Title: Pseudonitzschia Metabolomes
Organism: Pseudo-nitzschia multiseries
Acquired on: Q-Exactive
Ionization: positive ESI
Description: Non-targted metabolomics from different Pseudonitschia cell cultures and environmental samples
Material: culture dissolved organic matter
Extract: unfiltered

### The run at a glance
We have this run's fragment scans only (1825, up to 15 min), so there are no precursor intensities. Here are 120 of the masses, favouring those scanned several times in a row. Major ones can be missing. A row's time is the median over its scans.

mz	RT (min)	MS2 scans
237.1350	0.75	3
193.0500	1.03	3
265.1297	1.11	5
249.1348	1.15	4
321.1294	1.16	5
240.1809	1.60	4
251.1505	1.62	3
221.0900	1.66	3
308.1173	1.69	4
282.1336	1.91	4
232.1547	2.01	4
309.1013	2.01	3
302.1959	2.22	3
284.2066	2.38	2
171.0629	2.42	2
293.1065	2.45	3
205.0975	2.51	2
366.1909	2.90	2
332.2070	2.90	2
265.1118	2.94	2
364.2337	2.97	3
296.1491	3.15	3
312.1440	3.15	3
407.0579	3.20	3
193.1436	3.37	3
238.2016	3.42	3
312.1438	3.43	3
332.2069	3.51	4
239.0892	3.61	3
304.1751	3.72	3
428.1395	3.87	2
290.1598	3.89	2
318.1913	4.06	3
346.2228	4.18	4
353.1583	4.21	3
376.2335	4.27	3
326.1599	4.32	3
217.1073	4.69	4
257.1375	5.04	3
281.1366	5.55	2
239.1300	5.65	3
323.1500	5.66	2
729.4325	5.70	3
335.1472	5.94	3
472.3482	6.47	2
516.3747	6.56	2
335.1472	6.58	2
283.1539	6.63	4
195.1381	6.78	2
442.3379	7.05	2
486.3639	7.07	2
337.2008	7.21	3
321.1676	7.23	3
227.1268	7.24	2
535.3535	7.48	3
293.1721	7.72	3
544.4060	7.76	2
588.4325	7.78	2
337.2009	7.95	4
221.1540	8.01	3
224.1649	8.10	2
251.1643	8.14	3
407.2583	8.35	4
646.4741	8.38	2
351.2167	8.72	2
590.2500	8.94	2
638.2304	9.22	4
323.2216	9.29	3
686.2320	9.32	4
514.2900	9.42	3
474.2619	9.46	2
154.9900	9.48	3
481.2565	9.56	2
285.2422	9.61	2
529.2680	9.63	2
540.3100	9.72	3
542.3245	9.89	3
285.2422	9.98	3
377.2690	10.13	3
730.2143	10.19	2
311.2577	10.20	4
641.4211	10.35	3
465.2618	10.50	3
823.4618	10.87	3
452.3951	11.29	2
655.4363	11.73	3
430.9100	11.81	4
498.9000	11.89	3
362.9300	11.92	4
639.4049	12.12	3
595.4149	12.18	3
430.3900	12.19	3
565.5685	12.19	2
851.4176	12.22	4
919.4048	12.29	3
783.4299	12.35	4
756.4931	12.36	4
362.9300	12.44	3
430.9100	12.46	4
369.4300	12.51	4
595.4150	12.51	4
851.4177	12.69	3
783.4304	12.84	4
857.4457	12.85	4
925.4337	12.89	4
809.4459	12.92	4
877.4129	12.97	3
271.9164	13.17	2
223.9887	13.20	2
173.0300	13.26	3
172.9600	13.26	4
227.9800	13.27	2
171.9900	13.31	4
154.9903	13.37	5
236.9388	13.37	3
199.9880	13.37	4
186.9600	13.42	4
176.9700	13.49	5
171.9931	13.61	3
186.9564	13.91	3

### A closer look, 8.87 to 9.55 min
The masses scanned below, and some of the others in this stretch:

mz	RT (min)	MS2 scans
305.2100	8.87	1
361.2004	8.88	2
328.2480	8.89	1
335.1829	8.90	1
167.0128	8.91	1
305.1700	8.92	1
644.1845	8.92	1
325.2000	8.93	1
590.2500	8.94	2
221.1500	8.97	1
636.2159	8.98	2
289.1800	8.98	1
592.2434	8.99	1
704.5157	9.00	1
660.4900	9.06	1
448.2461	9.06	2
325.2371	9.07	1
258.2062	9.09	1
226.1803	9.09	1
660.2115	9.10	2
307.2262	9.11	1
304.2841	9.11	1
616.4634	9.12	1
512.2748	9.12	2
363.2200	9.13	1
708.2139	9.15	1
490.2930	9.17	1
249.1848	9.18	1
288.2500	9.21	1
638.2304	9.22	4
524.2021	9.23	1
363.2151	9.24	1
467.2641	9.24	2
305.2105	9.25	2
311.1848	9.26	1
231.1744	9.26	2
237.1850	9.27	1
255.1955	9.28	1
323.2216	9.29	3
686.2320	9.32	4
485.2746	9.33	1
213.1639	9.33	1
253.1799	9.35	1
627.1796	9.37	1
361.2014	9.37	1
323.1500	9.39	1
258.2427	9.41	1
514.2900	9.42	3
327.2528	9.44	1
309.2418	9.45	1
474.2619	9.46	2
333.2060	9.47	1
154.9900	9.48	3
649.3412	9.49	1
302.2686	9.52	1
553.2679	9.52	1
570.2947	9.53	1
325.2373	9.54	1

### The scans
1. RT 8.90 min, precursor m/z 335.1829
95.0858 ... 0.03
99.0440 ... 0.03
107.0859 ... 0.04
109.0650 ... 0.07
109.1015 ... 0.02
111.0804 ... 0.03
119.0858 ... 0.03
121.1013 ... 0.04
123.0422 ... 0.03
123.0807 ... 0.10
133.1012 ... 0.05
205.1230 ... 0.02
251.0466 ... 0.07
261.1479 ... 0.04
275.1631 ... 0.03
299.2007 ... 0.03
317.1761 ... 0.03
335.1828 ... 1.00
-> Neutral losses: C2H4O2 to 275.1631. Assigned ions: 133.1012 C10H13+, 123.0807 C8H11O+, 109.0650 C7H9O+. Best ion formula, uncertain: C17H28NaO5+.
Chance of each structure for C17H28O5 [M+Na]+: 0.26 Arteether, CCOC1OC2OC3(C)CCC4C(C)CCC(C1C)C24OO3 | 0.04 COCC1OC2OC3(C)CCC4C(C)CCC(C1C)C24OO3 | 0.70 something else

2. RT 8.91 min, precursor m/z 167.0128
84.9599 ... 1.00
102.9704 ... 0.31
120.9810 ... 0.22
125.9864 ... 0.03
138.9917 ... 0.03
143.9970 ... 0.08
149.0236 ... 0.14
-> Likely inorganic or metal-containing ion.

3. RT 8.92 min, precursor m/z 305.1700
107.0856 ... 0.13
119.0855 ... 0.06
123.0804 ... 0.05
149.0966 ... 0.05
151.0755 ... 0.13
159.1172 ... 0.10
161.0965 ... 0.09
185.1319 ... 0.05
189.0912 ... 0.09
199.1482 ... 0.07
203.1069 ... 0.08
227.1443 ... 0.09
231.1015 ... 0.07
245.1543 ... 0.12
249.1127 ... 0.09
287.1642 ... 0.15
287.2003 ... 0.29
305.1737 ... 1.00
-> Fragments with one fitting formula: 159.1172 C12H15+, 149.0966 C10H13O+, 123.0804 C8H11O+, 119.0855 C9H11+, 107.0856 C8H11+. Formula: undetermined. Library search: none.

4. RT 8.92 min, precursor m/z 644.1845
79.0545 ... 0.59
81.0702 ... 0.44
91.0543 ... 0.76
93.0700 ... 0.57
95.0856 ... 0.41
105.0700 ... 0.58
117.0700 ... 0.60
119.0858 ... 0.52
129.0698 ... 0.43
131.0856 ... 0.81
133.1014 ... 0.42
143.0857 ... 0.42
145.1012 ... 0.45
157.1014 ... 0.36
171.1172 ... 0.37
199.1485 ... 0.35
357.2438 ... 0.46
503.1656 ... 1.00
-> Neutral losses: C2H8NO4P to 503.1656. Fragments with one fitting formula: 131.0856 C10H11+, 117.0700 C9H9+, 105.0700 C8H9+, 91.0543 C7H7+, 79.0545 C6H7+. Tentative formulas, best first: C27H34NO17+, score 0.50; C24H38NO17S+, score 0.10. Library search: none.

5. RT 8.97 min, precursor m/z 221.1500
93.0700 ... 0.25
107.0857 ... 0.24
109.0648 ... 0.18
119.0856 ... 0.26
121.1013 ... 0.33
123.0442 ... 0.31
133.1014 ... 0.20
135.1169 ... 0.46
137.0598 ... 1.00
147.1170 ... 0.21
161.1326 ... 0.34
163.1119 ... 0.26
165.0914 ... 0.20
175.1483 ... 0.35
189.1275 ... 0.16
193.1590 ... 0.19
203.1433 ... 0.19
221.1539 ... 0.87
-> Formula: undetermined. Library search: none.

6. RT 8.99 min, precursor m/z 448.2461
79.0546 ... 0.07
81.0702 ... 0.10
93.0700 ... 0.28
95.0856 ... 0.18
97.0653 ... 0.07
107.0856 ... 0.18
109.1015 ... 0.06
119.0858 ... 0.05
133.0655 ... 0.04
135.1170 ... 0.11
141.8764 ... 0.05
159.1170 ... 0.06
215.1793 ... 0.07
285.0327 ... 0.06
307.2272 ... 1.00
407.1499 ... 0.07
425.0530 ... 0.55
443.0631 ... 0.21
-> [M+H]+ of LPE 16:3, C21H38NO7P (rule-based lipid annotation).

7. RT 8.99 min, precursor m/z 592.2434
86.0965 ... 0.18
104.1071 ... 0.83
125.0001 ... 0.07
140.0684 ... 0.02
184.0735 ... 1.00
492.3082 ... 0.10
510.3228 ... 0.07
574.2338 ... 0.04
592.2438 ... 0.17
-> Fragments with one fitting formula: 104.1071 C5H14NO+, 86.0965 C5H12N+. Formula: undetermined. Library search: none.

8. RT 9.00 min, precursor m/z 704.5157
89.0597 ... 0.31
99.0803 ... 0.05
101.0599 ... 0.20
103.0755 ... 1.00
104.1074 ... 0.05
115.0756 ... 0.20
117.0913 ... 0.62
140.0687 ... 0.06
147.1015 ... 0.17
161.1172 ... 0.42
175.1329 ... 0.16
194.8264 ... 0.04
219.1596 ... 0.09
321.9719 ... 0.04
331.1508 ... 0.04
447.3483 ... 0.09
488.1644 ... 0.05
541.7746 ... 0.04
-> C34H74NO13+; most likely C34H70O13 as [M+NH4]+. No structure assigned.

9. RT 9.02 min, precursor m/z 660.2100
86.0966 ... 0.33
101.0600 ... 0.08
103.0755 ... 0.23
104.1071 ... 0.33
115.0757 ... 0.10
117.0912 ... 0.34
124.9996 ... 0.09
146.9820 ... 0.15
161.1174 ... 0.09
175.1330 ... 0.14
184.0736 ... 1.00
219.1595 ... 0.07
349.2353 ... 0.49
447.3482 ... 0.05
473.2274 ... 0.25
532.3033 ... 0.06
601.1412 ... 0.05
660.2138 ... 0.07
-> Fragments with one fitting formula: 117.0912 C6H13O2+, 115.0757 C6H11O2+, 104.1071 C5H14NO+, 103.0755 C5H11O2+, 86.0966 C5H12N+. Formula: undetermined. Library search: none.

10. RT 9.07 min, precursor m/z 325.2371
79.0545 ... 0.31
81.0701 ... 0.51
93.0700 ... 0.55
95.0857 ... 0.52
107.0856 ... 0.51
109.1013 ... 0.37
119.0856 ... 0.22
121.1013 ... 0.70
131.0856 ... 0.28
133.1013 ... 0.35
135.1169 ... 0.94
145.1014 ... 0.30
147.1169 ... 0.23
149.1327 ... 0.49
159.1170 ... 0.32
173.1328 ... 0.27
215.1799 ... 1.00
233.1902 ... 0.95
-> Probably MG 16:3, C19H32O4, as [M+H]+.

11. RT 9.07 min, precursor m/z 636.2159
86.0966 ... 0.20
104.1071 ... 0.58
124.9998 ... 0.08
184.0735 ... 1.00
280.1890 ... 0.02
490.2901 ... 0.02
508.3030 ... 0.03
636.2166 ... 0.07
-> Fragments with one fitting formula: 104.1071 C5H14NO+, 86.0966 C5H12N+. Formula: undetermined. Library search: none.

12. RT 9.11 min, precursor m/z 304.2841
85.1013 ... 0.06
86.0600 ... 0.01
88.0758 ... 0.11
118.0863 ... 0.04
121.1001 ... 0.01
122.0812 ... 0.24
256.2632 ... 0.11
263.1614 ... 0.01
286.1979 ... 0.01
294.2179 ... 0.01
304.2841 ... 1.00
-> [M+H]+ of C17H37NO3; a weak lead is N,N-bis(2-hydroxyethyl)tridecan-1-amine oxide, CCCCCCCCCCCCC[N+]([O-])(CCO)CCO or something close to it. Likely class: Organonitrogen compounds.

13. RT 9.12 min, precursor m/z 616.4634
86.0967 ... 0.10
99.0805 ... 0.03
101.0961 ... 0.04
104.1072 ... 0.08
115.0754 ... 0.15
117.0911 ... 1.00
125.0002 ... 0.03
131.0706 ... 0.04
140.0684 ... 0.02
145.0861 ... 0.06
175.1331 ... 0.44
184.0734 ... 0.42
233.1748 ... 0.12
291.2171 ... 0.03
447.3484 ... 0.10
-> Fragments with one fitting formula: 145.0861 C7H13O3+, 117.0911 C6H13O2+, 115.0754 C6H11O2+, 104.1072 C5H14NO+, 86.0967 C5H12N+. Formula: undetermined. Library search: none.

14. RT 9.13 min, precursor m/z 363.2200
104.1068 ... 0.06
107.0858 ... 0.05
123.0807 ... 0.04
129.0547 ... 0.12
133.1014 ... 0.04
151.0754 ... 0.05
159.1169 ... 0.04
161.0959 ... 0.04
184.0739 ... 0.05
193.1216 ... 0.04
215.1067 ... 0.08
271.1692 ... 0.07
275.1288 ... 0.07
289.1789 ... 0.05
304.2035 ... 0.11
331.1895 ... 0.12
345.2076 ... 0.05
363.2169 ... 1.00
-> Fragments with one fitting formula: 133.1014 C10H13+, 129.0547 C6H9O3+, 123.0807 C8H11O+, 107.0858 C8H11+, 104.1068 C5H14NO+. Formula: undetermined. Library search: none.

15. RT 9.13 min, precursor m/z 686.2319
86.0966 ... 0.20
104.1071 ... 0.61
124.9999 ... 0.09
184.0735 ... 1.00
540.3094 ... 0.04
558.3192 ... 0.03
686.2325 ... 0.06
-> Fragments with one fitting formula: 104.1071 C5H14NO+, 86.0966 C5H12N+. Formula: undetermined. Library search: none.

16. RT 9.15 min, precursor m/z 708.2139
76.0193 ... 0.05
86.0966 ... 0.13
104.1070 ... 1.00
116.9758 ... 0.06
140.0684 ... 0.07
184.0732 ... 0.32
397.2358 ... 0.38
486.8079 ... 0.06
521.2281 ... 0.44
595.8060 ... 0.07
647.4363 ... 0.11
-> Fragments with one fitting formula: 104.1070 C5H14NO+, 86.0966 C5H12N+. Formula: undetermined. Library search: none.

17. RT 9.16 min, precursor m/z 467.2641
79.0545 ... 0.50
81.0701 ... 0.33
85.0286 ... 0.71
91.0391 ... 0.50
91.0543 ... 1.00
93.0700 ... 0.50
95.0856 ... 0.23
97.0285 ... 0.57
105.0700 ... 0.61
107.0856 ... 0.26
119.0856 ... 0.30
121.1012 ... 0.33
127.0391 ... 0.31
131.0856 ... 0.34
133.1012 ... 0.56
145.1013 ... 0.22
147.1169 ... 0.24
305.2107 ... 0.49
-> Neutral losses: C6H10O5 to 305.2107. Probably MGMG 16:4, C25H40O9, as [M+H-H2O]+.

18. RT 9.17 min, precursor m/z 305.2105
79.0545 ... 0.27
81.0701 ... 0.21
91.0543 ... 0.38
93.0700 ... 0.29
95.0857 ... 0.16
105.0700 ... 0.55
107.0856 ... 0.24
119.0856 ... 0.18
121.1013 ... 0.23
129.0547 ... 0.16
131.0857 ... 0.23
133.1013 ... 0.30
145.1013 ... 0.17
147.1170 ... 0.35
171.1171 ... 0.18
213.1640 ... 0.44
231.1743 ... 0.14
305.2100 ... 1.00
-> Peaks explained: 213.1640 C16H21+, 147.1170 C11H15+, 105.0700 C8H9+, 91.0543 C7H7+. The ion is C19H29O3+.

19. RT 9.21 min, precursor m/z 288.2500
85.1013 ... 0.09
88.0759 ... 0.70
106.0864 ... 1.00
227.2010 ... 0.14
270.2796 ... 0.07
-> Fragments with one fitting formula: 88.0759 C4H10NO+, 85.1013 C6H13+. Formula: undetermined. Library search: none.

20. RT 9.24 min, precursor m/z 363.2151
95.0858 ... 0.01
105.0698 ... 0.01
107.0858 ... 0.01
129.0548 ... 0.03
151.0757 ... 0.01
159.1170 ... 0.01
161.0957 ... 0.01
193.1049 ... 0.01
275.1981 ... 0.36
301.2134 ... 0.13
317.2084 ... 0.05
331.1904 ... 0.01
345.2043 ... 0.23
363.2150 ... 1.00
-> Neutral losses: H2O to 345.2043. C19H32NaO5+; most likely C19H32O5 as [M+Na]+. No structure assigned.

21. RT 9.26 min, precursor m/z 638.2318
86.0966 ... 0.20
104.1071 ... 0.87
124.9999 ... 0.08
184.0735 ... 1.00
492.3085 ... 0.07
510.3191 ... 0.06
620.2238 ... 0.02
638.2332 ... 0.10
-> Fragments with one fitting formula: 104.1071 C5H14NO+, 86.0966 C5H12N+. Formula: undetermined. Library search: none.

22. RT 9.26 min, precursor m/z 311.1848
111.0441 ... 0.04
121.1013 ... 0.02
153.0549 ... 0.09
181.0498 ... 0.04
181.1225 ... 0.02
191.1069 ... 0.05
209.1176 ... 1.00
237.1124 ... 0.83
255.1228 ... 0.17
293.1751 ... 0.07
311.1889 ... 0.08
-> Neutral losses: C4H8 to 255.1228. C17H27O5+; most likely C17H26O5 as [M+H]+. No structure assigned.

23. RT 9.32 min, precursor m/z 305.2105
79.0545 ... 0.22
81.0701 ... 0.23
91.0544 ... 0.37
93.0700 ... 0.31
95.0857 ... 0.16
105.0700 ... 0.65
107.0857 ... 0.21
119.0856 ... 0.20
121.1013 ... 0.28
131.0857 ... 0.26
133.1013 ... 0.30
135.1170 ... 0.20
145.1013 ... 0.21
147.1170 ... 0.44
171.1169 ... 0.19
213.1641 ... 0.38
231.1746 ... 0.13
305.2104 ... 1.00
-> Tentatively the lipid MG 16:4 (C19H30O4, [M+H-H2O]+).

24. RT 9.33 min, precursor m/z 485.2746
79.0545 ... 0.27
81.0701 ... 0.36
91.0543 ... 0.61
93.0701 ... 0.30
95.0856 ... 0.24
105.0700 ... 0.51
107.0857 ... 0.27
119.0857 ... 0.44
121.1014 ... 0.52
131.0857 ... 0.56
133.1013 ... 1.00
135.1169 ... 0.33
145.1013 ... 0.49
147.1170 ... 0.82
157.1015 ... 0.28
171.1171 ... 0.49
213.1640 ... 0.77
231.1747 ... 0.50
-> Tentatively the lipid MGMG 16:4 (C25H40O9, [M+H]+).

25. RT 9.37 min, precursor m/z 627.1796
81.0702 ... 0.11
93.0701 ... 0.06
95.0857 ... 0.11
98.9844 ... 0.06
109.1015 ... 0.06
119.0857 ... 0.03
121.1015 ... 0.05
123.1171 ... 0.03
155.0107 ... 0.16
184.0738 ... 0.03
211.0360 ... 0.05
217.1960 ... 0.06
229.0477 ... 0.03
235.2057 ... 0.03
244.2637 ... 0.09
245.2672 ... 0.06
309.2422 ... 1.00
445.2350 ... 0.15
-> Fragments with one fitting formula: 121.1015 C9H13+, 109.1015 C8H13+, 95.0857 C7H11+, 93.0701 C7H9+, 81.0702 C6H9+. Formula: undetermined. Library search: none.

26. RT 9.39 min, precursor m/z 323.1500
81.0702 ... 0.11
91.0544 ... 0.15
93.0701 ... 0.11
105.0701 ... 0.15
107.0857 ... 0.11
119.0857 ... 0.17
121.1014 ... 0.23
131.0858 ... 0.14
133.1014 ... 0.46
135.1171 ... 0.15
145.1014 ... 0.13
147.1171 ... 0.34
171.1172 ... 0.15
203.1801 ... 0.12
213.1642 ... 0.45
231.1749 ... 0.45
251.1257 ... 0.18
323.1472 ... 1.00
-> Neutral losses: C6H8O6 to 147.1171. Fragments with one fitting formula: 147.1171 C11H15+, 133.1014 C10H13+, 121.1014 C9H13+, 119.0857 C9H11+, 91.0544 C7H7+. Tentative formulas, best first: C17H23O6+, score 0.50. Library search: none.

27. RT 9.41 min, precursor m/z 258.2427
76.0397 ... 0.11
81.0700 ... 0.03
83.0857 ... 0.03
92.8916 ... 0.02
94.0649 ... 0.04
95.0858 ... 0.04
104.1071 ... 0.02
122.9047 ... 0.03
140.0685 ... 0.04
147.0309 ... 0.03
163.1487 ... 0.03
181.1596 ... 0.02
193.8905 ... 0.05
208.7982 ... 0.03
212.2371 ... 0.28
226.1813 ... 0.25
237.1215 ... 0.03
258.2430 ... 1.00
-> Neutral losses: CH2O2 to 212.2371. C15H32NO2+; most likely C15H31NO2 as [M+H]+. No structure assigned.

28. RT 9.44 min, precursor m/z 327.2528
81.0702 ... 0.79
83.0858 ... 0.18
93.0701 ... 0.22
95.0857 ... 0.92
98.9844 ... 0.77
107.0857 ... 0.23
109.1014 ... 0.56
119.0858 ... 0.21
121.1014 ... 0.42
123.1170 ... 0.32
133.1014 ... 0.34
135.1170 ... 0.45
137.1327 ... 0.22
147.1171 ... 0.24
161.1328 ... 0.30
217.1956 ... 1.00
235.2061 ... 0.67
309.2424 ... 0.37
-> Neutral losses: H2O to 309.2424. Fragment formulas: 235.2061 C16H27O+, 217.1956 C16H25+, 95.0857 C7H11+, 81.0702 C6H9+. Tentatively the lipid MG 16:2 (C19H34O4, [M+H]+).

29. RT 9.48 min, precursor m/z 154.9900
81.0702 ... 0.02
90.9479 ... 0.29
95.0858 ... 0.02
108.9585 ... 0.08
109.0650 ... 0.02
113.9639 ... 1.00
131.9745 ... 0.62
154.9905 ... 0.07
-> Likely iron adduct ion: FeC4H7N2O+.

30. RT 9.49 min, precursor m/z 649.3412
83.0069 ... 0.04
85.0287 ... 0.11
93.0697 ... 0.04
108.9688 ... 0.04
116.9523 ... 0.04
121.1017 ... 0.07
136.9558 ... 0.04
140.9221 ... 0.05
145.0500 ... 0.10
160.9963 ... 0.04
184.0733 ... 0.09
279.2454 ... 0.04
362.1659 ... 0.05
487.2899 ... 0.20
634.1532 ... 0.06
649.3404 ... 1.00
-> Neutral losses: C6H10O5 to 487.2899. Fragments with one fitting formula: 145.0500 C6H9O4+, 121.1017 C9H13+, 93.0697 C7H9+, 85.0287 C4H5O2+. Formula: undetermined. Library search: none.

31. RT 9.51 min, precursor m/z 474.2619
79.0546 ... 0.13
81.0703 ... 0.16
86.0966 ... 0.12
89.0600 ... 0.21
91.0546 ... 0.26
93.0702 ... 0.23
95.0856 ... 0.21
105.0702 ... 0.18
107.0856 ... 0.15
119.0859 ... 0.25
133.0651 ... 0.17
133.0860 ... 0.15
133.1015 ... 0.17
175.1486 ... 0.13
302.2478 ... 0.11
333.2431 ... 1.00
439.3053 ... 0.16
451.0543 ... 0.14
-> lysophosphatidylethanolamine; LPE 18:4; C23H40NO7P; [M+H]+.

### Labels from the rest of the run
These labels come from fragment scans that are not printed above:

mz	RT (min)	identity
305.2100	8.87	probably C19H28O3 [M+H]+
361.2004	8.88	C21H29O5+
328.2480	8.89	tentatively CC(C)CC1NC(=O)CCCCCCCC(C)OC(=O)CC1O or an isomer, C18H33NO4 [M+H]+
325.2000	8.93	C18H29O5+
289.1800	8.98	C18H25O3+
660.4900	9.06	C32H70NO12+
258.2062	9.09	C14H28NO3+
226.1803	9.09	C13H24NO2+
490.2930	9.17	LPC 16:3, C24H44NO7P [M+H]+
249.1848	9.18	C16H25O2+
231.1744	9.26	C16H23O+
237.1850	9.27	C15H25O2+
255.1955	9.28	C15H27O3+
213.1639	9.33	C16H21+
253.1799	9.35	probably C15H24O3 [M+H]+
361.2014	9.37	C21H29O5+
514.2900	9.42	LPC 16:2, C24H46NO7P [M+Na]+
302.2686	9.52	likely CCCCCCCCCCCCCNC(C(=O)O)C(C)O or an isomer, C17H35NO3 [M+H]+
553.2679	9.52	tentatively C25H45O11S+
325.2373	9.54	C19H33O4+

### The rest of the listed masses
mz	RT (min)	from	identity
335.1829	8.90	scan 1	tentatively C17H28NaO5+
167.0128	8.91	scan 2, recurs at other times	probably an inorganic or metal-containing ion (perhaps background, or a peak's tail)
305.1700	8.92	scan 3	unknown
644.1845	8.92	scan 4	unknown
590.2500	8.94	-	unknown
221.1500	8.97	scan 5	unknown
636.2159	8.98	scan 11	unknown
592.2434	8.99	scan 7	unknown
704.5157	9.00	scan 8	probably C34H70O13 [M+NH4]+
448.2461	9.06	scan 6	LPE 16:3, C21H38NO7P [M+H]+
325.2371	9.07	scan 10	likely MG 16:3, C19H32O4 [M+H]+
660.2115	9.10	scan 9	unknown
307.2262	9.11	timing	probably [M+H-H2O]+ of the molecule that gives 325.2371 (likely MG 16:3)
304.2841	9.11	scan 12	tentatively N,N-bis(2-hydroxyethyl)tridecan-1-amine oxide or an isomer, C17H37NO3 [M+H]+, usually a lab contaminant
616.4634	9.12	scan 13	unknown
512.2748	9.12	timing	probably [M+Na]+ of the molecule that gives 490.2930 (LPC 16:3)
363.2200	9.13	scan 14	unknown
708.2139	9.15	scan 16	unknown
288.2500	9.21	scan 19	unknown
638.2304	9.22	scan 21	unknown
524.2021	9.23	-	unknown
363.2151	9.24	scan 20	probably C19H32O5 [M+Na]+
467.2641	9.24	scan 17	likely MGMG 16:4, C25H40O9 [M+H-H2O]+
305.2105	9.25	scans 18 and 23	tentatively MG 16:4, C19H30O4 [M+H-H2O]+
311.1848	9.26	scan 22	probably C17H26O5 [M+H]+
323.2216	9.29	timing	probably [M+H]+ of the molecule that gives 305.2105 (tentatively MG 16:4)
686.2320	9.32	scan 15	unknown
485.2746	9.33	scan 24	tentatively MGMG 16:4, C25H40O9 [M+H]+
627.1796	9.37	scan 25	unknown
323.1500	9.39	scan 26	unknown
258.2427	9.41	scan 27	probably C15H31NO2 [M+H]+
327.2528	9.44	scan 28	tentatively MG 16:2, C19H34O4 [M+H]+
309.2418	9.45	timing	probably [M+H-H2O]+ of the molecule that gives 327.2528 (tentatively MG 16:2)
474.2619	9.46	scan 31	LPE 18:4, C23H40NO7P [M+H]+
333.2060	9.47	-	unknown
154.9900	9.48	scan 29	probably an iron adduct ion
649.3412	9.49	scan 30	unknown
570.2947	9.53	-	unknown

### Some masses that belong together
- At 9.07 min, 2 masses probably come from one molecule, likely MG 16:3 (C19H32O4): 325.2371 [M+H]+ and 307.2262 [M+H-H2O]+.
- At 9.17 min, 2 masses probably come from one molecule, LPC 16:3 (C24H44NO7P): 490.2930 [M+H]+ and 512.2748 [M+Na]+.
- At 9.25 min, 2 masses probably come from one molecule, tentatively MG 16:4 (C19H30O4): 305.2105 [M+H-H2O]+ and 323.2216 [M+H]+.
- At 9.44 min, 2 masses probably come from one molecule, tentatively MG 16:2 (C19H34O4): 327.2528 [M+H]+ and 309.2418 [M+H-H2O]+.